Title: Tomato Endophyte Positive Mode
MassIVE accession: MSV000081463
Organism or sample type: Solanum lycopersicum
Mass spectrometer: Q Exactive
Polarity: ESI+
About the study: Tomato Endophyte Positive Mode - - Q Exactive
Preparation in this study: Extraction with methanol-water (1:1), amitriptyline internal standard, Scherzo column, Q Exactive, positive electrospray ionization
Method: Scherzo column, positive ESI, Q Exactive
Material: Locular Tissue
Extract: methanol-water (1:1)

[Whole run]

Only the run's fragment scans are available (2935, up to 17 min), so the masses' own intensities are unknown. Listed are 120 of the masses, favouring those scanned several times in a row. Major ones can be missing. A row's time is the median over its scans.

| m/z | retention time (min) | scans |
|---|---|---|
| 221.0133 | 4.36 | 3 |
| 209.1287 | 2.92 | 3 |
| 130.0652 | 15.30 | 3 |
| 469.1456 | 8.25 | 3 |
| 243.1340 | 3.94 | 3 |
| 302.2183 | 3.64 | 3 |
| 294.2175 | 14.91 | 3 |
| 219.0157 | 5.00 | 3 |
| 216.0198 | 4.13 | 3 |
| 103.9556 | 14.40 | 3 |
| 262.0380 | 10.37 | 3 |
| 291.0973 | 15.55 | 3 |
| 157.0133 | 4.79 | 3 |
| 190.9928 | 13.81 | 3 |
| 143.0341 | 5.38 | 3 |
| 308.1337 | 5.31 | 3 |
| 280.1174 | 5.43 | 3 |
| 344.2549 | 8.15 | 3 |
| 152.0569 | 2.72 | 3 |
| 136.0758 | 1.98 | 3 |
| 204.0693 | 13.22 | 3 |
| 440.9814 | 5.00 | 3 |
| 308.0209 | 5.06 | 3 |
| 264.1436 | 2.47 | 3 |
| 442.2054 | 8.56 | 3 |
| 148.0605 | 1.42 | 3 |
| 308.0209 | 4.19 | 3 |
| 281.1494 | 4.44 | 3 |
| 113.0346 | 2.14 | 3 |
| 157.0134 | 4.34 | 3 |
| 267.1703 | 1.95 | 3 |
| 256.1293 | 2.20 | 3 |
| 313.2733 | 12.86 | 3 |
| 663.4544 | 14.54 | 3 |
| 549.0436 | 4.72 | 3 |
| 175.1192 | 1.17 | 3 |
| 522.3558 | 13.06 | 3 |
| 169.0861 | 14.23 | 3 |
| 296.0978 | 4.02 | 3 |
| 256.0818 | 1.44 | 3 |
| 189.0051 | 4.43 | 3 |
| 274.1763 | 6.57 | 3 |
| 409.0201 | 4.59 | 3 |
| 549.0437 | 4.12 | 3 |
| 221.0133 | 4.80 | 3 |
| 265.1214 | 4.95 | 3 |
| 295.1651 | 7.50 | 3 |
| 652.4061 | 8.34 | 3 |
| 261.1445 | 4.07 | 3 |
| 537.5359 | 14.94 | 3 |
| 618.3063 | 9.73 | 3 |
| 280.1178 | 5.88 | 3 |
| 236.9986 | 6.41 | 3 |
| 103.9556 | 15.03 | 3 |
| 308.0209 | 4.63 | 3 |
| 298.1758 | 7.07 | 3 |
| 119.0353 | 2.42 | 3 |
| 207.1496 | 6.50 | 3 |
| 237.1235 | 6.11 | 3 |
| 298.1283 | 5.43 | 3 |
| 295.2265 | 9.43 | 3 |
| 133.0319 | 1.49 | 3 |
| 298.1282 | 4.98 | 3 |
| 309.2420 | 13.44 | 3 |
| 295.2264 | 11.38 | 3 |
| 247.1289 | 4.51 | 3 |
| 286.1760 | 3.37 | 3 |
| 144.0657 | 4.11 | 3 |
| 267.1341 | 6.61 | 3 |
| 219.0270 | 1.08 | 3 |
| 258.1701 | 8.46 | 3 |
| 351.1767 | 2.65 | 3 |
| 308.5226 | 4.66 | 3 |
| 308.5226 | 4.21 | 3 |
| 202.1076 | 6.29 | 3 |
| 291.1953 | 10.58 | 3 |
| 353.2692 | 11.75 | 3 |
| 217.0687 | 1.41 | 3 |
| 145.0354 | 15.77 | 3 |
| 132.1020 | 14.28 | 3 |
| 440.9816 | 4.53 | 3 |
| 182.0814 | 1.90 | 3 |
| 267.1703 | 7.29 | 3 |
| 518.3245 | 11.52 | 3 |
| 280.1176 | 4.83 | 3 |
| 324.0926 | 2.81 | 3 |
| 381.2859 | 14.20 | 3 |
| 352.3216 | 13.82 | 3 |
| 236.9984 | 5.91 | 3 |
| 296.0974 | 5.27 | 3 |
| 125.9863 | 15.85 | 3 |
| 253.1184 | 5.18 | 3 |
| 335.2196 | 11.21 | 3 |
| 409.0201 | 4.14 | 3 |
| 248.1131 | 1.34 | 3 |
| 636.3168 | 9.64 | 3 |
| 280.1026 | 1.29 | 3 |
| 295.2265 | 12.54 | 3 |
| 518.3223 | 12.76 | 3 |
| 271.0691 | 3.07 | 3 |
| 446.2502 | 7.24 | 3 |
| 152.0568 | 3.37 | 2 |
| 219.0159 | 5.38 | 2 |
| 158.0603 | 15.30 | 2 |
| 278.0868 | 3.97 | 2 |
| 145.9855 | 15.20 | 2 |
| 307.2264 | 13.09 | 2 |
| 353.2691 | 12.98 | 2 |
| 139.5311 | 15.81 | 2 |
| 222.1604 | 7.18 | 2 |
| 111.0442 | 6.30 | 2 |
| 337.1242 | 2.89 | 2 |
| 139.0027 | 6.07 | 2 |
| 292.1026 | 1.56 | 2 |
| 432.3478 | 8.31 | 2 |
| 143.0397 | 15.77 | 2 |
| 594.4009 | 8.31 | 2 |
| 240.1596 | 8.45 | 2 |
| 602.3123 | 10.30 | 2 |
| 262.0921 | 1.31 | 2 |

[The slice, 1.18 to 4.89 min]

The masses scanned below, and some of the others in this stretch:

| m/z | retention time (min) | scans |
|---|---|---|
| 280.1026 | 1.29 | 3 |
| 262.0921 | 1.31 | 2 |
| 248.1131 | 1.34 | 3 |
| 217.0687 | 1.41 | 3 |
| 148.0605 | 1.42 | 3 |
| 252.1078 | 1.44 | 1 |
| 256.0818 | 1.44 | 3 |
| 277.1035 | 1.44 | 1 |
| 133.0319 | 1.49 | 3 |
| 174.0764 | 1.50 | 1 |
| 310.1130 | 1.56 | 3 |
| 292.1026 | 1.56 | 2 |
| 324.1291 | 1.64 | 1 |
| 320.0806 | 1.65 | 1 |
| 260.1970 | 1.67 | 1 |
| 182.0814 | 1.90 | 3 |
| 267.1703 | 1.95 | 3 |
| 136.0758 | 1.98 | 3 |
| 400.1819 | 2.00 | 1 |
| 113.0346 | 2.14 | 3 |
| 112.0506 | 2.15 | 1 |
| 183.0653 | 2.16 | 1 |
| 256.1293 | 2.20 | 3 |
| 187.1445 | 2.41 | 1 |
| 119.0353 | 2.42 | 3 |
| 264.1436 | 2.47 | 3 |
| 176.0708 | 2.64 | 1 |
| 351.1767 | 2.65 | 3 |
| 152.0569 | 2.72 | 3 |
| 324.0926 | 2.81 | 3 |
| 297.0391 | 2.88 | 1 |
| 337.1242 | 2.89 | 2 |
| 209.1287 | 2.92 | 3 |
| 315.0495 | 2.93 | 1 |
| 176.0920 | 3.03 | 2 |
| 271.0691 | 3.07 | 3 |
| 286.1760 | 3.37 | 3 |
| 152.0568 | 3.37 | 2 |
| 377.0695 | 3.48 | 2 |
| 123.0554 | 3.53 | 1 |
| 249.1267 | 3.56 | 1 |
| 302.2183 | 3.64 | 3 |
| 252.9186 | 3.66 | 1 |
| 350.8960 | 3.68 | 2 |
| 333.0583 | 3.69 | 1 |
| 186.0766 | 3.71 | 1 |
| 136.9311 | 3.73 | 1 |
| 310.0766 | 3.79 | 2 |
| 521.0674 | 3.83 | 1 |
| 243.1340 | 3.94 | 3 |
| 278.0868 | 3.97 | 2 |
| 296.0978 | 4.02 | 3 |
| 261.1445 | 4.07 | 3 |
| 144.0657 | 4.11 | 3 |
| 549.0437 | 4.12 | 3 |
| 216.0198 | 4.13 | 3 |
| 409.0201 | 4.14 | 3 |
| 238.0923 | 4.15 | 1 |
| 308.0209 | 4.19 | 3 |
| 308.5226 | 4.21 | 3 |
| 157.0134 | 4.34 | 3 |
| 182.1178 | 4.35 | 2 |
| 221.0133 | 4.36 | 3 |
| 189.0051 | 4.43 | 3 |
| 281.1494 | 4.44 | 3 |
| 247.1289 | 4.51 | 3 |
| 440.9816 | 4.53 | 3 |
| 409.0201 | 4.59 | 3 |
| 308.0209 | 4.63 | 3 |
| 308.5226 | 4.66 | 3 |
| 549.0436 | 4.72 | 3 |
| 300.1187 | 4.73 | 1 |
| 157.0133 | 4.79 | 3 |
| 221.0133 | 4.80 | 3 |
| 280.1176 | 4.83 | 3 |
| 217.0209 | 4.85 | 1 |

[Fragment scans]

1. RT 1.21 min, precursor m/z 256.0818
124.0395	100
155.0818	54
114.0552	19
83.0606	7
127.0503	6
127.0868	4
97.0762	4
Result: [M+H]+ of C11H13NO6; best candidate, uncertain: ribosylnicotinic acid, O=C([O-])c1ccc[n+](C2OC(CO)C(O)C2O)c1.
Peak formulas, by exact mass:
- 114.0552 = C5H8NO2+
- 124.0395 = C6H6NO2+
Candidates for C11H13NO6 [M+H]+, with the chance of each:
- ribosylnicotinic acid, O=C([O-])c1ccc[n+](C2OC(CO)C(O)C2O)c1 70%
- O=C([O-])c1ccc[n+](C2OCC(O)C(O)C2O)c1 6%
- not listed 24%

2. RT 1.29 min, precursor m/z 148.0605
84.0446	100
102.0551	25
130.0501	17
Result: glutamic acid, NC(CCC(=O)O)C(=O)O; C5H9NO4, [M+H]+. No standard was run.
Peak formulas, by exact mass:
- 84.0446 = C4H6NO+
- 102.0551 = C4H8NO2+
- 130.0501 = C5H8NO3+
Candidates for C5H9NO4 [M+H]+, with the chance of each:
- glutamic acid, NC(CCC(=O)O)C(=O)O 94%
- not listed 6%

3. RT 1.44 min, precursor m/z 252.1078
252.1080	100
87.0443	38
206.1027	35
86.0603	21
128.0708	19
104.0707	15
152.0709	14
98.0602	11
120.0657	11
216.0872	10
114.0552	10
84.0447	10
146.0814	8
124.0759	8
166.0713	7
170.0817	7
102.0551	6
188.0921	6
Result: C9H18NO7+; most likely C9H17NO7 as [M+H]+. No structure assigned. Likely class: Carboxylic acids and derivatives.
Peak formulas, by exact mass:
- 84.0447 = C4H6NO+
- 86.0603 = C4H8NO+
- 87.0443 = C4H7O2+
- 98.0602 = C5H8NO+
- 102.0551 = C4H8NO2+
- 104.0707 = C4H10NO2+
- 114.0552 = C5H8NO2+
- 120.0657 = C4H10NO3+
- 124.0759 = C7H10NO+
- 128.0708 = C6H10NO2+
- 146.0814 = C6H12NO3+
- 152.0709 = C8H10NO2+
- 166.0713 = C5H12NO5+
- 170.0817 = C8H12NO3+
- 188.0921 = C8H14NO4+
- 206.1027 = C8H16NO5+
- 216.0872 = C9H14NO5+
- 252.1080 = C9H18NO7+ precursor
Candidates for C9H17NO7 [M+H]+, with the chance of each:
- O=C(O)CCC(NCC(O)C(O)CO)C(=O)O 13%
- not listed 87%

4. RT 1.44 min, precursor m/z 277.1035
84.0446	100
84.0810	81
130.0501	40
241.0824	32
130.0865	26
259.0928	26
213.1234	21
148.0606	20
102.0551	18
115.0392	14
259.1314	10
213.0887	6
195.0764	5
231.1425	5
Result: C10H17N2O7+; most likely C10H16N2O7 as [M+H]+. No structure assigned.
Peak formulas, by exact mass:
- 84.0446 = C4H6NO+
- 84.0810 = C5H10N+
- 102.0551 = C4H8NO2+
- 115.0392 = C5H7O3+
- 130.0501 = C5H8NO3+
- 130.0865 = C6H12NO2+
- 148.0606 = C5H10NO4+
- 195.0764 = C9H11N2O3+
- 241.0824 = C10H13N2O5+
- 259.0928 = C10H15N2O6+
Candidates for C10H16N2O7 [M+H]+, with the chance of each:
- Glu-glu, NC(CCC(=O)O)C(=O)NC(CCC(=O)O)C(=O)O 21%
- .gamma.-Glutamyl-L-glutamic Acid, NC(CCC(=O)NC(CCC(=O)O)C(=O)O)C(=O)O 11%
- not listed 68%

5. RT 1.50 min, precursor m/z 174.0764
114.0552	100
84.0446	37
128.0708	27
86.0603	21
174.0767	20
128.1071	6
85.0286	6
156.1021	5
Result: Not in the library, but it fragments like N-acetyl-dl-glutamic acid (CC(=O)NC(CCC(=O)O)C(=O)O) offset by -15.9949 = -O. So [M+H]+ of C7H11NO4. Suggests one oxygen fewer (a deoxy form). Treat the relationship as a lead only.
Peak formulas, by exact mass:
- 84.0446 = C4H6NO+
- 86.0603 = C4H8NO+
- 114.0552 = C5H8NO2+
- 128.0708 = C6H10NO2+
- 174.0767 = C7H12NO4+ precursor

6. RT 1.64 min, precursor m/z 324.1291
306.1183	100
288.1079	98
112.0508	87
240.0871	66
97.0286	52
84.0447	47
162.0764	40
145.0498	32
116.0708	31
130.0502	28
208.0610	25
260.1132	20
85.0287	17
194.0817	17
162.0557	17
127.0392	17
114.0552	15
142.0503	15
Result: C12H22NO9+; most likely C12H21NO9 as [M+H]+. No structure assigned.
Peak formulas, by exact mass:
- 84.0447 = C4H6NO+
- 85.0287 = C4H5O2+
- 97.0286 = C5H5O2+
- 116.0708 = C5H10NO2+
- 127.0392 = C6H7O3+
- 130.0502 = C5H8NO3+
- 142.0503 = C6H8NO3+
- 145.0498 = C6H9O4+
- 162.0557 = C9H8NO2+
- 162.0764 = C6H12NO4+
- 194.0817 = C10H12NO3+
- 208.0610 = C10H10NO4+
- 240.0871 = C11H14NO5+
- 260.1132 = C11H18NO6+
- 288.1079 = C12H18NO7+
- 306.1183 = C12H20NO8+
Candidates for C12H21NO9 [M+H]+, with the chance of each:
- COC(=O)CCC(NCC(=O)C(O)C(O)C(O)CO)C(=O)O (in silico) 8%
- O=CC(NC(CCCC(=O)O)C(=O)O)C(O)C(O)C(O)CO (in silico) 4%
- not listed 88%

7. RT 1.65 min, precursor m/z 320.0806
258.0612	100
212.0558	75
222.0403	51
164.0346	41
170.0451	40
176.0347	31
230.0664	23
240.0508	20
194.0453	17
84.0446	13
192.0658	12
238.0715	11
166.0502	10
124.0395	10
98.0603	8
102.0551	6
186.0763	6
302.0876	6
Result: Candidate ion formulas, none certain: C12H18NO7S+ 0.81. If C12H18NO7S+: assigned ions: 258.0612 C10H12NO7+, 240.0508 C10H10NO6+, 238.0715 C11H12NO5+, 230.0664 C9H12NO6+, 222.0403 C10H8NO5+, 212.0558 C9H10NO5+, 194.0453 C9H8NO4+, 192.0658 C10H10NO3+, 186.0763 C8H12NO4+, 176.0347 C9H6NO3+, 170.0451 C7H8NO4+, 166.0502 C8H8NO3+, 164.0346 C8H6NO3+, 124.0395 C6H6NO2+, 102.0551 C4H8NO2+, 98.0603 C5H8NO+, 84.0446 C4H6NO+. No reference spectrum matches.

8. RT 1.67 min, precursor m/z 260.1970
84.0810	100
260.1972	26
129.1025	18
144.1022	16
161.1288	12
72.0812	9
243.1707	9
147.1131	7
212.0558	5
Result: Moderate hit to H-Lys-Leu-OH, CC(C)CC(NC(=O)C(N)CCCCN)C(=O)O; C12H25N3O3 as [M+H]+. The formula is firmer than the structure. The isomer Lysyl-Isoleucine (CCC(C)C(NC(=O)C(N)CCCCN)C(=O)O) fits about as well.
Peak formulas, by exact mass:
- 84.0810 = C5H10N+
- 129.1025 = C6H13N2O+
- 147.1131 = C6H15N2O2+
- 243.1707 = C12H23N2O3+
- 260.1972 = C12H26N3O3+ precursor

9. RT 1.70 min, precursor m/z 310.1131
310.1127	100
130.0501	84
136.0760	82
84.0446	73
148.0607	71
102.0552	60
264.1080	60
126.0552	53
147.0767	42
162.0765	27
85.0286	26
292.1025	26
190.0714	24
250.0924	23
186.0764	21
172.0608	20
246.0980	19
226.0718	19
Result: C11H20NO9+; most likely C11H19NO9 as [M+H]+. No structure assigned. Likely class: Carboxylic acids and derivatives.
Peak formulas, by exact mass:
- 84.0446 = C4H6NO+
- 85.0286 = C4H5O2+
- 102.0552 = C4H8NO2+
- 126.0552 = C6H8NO2+
- 130.0501 = C5H8NO3+
- 136.0760 = C8H10NO+
- 148.0607 = C5H10NO4+
- 162.0765 = C6H12NO4+
- 172.0608 = C7H10NO4+
- 186.0764 = C8H12NO4+
- 190.0714 = C7H12NO5+
- 226.0718 = C10H12NO5+
- 246.0980 = C10H16NO6+
- 250.0924 = C9H16NO7+
- 264.1080 = C10H18NO7+
- 292.1025 = C11H18NO8+
- 310.1127 = C11H20NO9+ precursor
Candidates for C11H19NO9 [M+H]+, with the chance of each:
- O=CC(NC(CCC(=O)O)C(=O)O)C(O)C(O)C(O)CO 11%
- not listed 89%

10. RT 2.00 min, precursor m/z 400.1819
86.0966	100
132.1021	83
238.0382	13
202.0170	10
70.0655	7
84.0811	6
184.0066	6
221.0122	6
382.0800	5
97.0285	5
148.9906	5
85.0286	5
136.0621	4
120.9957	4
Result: Small ions: 132.1021 C6H14NO2+, 86.0966 C5H12N+, 84.0811 C5H10N+, 70.0655 C4H8N+. No confident formula. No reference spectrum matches.

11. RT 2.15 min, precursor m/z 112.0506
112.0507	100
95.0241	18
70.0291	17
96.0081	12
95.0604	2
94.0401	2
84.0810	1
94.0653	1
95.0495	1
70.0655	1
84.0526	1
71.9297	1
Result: Likely Cytosine, N=c1ccnc(O)[nH]1 (C4H5N3O, [M+H]+). Likely class: Diazines.
Peak formulas, by exact mass:
- 70.0291 = C3H4NO+
- 94.0401 = C4H4N3+
- 95.0241 = C4H3N2O+
- 112.0507 = C4H6N3O+ precursor
Candidates for C4H5N3O [M+H]+, with the chance of each:
- Cytosine, N=c1ccnc(O)[nH]1 72%
- Isocytosine, Nc1nc(=O)cc[nH]1 4%
- not listed 24%

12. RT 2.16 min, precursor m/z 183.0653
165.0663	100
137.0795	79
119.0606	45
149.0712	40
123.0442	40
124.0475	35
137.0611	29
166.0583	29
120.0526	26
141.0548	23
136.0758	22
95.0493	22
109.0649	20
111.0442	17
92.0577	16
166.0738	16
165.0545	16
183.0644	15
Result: C9H11O4+; most likely C9H10O4 as [M+H]+. No structure assigned. Some main peaks are unassigned, so the spectrum may be mixed.

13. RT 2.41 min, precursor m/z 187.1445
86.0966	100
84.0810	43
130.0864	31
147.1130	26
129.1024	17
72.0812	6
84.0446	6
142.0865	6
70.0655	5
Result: C9H19N2O2+; most likely C9H18N2O2 as [M+H]+. No structure assigned.
Peak formulas, by exact mass:
- 70.0655 = C4H8N+
- 72.0812 = C4H10N+
- 84.0446 = C4H6NO+
- 84.0810 = C5H10N+
- 86.0966 = C5H12N+
- 129.1024 = C6H13N2O+
- 130.0864 = C6H12NO2+
- 142.0865 = C7H12NO2+
- 147.1130 = C6H15N2O2+

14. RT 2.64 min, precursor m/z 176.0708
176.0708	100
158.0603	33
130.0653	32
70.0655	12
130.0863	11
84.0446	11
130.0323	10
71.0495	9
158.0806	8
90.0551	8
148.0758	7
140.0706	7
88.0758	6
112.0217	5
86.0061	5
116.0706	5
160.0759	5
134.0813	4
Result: Ion formula C10H10NO2+; adduct and structure open.

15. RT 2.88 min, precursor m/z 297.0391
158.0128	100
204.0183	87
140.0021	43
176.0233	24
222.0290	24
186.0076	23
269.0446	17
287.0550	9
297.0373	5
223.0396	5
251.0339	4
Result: Reads as calcium adduct ion (CaC10H13N2O6+).

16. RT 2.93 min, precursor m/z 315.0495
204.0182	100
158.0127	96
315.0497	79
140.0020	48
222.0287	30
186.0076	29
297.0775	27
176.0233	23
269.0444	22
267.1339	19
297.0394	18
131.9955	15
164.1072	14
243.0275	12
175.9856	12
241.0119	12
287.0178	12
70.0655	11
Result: Precursor loses H2O to 297.0394, C2H4 to 287.0178, CH2O2 to 269.0444, C5H7NO3 to 186.0076. Small ions: 70.0655 C4H8N+. Candidate ion formulas, none certain: C10H12N4O6P+ 0.19. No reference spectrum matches.

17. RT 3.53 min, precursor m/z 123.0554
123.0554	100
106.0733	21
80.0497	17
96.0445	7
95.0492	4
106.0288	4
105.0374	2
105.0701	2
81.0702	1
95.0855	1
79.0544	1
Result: Ion formula C6H7N2O+; adduct and structure open.

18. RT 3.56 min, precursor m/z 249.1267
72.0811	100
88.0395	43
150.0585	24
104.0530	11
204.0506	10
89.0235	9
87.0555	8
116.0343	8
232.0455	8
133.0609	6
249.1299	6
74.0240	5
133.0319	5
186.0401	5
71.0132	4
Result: Best ion formula, uncertain: C10H21N2O3S+. This ion alone may not settle the call.
Peak formulas, by exact mass:
- 71.0132 = C3H3O2+
- 72.0811 = C4H10N+
- 74.0240 = C2H4NO2+
- 87.0555 = C3H7N2O+
- 88.0395 = C3H6NO2+
- 89.0235 = C3H5O3+
- 104.0530 = C4H10NS+
- 116.0343 = C4H6NO3+
- 133.0319 = C5H9O2S+
- 133.0609 = C4H9N2O3+
- 150.0585 = C5H12NO2S+
- 249.1299 = C10H21N2O3S+ precursor

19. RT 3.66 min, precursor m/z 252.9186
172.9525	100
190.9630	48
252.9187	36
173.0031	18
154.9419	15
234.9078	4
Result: Reads as inorganic or metal-containing ion.

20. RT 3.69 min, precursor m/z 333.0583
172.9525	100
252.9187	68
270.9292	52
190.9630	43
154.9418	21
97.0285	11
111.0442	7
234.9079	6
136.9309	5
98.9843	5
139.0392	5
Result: Small ions: 111.0442 C6H7O2+, 97.0285 C5H5O2+. No confident formula. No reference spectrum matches.

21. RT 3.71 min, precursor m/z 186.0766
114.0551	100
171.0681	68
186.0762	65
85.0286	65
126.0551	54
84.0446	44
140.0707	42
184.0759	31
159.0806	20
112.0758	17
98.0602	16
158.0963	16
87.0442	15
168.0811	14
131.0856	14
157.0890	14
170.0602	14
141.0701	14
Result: Precursor loses CH2O2 to 140.0707, C2H4O2 to 126.0551, C2H2O3 to 112.0758. Small ions: 140.0707 C7H10NO2+, 126.0551 C6H8NO2+, 114.0551 C5H8NO2+, 112.0758 C6H10NO+, 98.0602 C5H8NO+, 87.0442 C4H7O2+, 85.0286 C4H5O2+, 84.0446 C4H6NO+. No confident formula. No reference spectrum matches.

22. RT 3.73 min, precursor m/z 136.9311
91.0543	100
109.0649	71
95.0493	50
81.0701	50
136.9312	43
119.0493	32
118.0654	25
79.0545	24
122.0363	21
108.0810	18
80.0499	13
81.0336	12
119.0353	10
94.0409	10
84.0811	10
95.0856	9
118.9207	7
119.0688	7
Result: No confident formula. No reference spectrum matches.

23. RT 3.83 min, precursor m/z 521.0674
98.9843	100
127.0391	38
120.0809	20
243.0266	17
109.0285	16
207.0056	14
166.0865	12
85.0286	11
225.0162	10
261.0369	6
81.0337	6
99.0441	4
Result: Small ions: 127.0391 C6H7O3+, 120.0809 C8H10N+, 109.0285 C6H5O2+, 85.0286 C4H5O2+, 81.0337 C5H5O+. No confident formula. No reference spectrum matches.

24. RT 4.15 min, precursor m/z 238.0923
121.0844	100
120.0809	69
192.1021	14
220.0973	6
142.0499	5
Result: Best ion formula, uncertain: C8H16NO7+. This ion alone may not settle the call. Some main peaks are unassigned, so the spectrum may be mixed.

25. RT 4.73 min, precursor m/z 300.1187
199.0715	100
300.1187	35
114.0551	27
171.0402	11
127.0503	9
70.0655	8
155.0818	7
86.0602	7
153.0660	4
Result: C12H18N3O6+; most likely C12H17N3O6 as [M+H]+. No structure assigned.
Peak formulas, by exact mass:
- 70.0655 = C4H8N+
- 86.0602 = C4H8NO+
- 114.0551 = C5H8NO2+
- 127.0503 = C5H7N2O2+
- 153.0660 = C7H9N2O2+
- 155.0818 = C7H11N2O2+
- 171.0402 = C6H7N2O4+
- 199.0715 = C8H11N2O4+
- 300.1187 = C12H18N3O6+ precursor

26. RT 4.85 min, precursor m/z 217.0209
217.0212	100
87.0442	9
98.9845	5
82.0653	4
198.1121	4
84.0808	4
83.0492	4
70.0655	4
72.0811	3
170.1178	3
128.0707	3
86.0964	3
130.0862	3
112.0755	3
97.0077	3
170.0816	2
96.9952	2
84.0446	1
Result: No confident formula. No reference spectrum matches.

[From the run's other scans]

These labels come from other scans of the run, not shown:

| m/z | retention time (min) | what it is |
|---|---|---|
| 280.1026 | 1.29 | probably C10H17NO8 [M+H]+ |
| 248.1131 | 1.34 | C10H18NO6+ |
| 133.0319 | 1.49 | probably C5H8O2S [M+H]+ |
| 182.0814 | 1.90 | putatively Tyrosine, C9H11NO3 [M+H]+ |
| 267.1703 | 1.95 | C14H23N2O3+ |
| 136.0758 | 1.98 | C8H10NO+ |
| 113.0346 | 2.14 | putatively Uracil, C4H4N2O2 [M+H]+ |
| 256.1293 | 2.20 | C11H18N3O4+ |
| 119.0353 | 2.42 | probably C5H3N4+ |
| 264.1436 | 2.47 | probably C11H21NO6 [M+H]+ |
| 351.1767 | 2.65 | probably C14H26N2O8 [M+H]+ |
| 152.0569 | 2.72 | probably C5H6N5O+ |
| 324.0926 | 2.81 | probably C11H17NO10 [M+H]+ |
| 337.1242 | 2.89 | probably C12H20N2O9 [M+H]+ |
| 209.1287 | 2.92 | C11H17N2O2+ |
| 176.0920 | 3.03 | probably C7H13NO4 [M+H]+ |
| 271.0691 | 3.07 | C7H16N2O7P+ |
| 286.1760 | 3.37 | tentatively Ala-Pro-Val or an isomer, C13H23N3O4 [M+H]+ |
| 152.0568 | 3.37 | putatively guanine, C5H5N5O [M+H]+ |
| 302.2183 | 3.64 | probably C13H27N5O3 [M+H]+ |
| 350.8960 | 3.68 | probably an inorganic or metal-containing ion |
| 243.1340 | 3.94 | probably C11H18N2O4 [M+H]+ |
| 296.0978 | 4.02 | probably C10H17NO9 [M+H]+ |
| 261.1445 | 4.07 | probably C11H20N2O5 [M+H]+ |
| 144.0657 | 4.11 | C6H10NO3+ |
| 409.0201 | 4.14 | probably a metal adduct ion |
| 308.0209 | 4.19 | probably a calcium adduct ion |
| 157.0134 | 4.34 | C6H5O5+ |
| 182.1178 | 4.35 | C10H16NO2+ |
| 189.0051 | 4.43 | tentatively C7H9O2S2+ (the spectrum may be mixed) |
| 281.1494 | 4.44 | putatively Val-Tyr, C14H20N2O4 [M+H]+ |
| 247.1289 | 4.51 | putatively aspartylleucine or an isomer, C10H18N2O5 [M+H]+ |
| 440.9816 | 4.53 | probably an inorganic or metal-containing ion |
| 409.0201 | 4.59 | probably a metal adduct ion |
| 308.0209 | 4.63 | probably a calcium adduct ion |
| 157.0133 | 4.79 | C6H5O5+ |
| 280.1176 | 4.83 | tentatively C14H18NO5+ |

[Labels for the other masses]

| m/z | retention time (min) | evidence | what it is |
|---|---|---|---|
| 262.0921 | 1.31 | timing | probably [M+H-H2O]+ of the molecule that gives 280.1026 (C10H17NO8) |
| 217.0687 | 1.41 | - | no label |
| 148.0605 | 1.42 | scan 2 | glutamic acid, C5H9NO4 [M+H]+ |
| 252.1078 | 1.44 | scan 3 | probably C9H17NO7 [M+H]+ |
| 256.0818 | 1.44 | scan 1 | tentatively ribosylnicotinic acid, C11H13NO6 [M+H]+ |
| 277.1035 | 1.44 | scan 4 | probably C10H16N2O7 [M+H]+ |
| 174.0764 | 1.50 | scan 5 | probably C7H11NO4 [M+H]+ |
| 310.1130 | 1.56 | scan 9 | probably C11H19NO9 [M+H]+ |
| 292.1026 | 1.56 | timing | probably [M+H-H2O]+ of the molecule that gives 310.1130 (C11H19NO9) |
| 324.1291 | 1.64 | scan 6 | probably C12H21NO9 [M+H]+ |
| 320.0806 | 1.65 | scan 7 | no label |
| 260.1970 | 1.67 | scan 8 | tentatively H-Lys-Leu-OH or an isomer, C12H25N3O3 [M+H]+ |
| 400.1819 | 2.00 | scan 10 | no label |
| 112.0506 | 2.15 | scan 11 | likely Cytosine, C4H5N3O [M+H]+ |
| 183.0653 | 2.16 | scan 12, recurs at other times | probably C9H10O4 [M+H]+ (the spectrum may be mixed) (perhaps background, or a peak's tail) |
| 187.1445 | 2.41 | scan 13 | probably C9H18N2O2 [M+H]+ |
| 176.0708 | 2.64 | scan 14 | probably C10H10NO2+ |
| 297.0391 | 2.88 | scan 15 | probably a calcium adduct ion |
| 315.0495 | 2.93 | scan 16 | no label |
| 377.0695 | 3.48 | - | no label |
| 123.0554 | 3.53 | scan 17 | probably C6H7N2O+ |
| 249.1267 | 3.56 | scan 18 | tentatively C10H21N2O3S+ |
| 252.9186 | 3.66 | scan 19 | probably an inorganic or metal-containing ion |
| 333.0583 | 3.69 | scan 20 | no label |
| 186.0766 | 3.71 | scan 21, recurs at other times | no label (perhaps background, or a peak's tail) |
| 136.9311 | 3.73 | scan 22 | no label |
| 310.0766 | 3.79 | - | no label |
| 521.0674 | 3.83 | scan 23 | no label |
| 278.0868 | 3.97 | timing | probably [M+H-H2O]+ of the molecule that gives 296.0978 (C10H17NO9) |
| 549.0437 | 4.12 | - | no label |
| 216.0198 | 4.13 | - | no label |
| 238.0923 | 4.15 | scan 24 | tentatively C8H16NO7+ (the spectrum may be mixed) |
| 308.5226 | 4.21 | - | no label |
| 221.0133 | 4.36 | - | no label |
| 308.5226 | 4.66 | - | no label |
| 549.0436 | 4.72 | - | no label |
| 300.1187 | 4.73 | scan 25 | probably C12H17N3O6 [M+H]+ |
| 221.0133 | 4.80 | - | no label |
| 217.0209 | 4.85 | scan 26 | no label |

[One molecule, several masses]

- At 1.29 min, 2 masses probably come from one molecule, C10H17NO8: 280.1026 [M+H]+ and 262.0921 [M+H-H2O]+.
- At 1.56 min, 2 masses probably come from one molecule, C11H19NO9: 310.1130 [M+H]+ and 292.1026 [M+H-H2O]+.
- At 4.02 min, 2 masses probably come from one molecule, C10H17NO9: 296.0978 [M+H]+ and 278.0868 [M+H-H2O]+.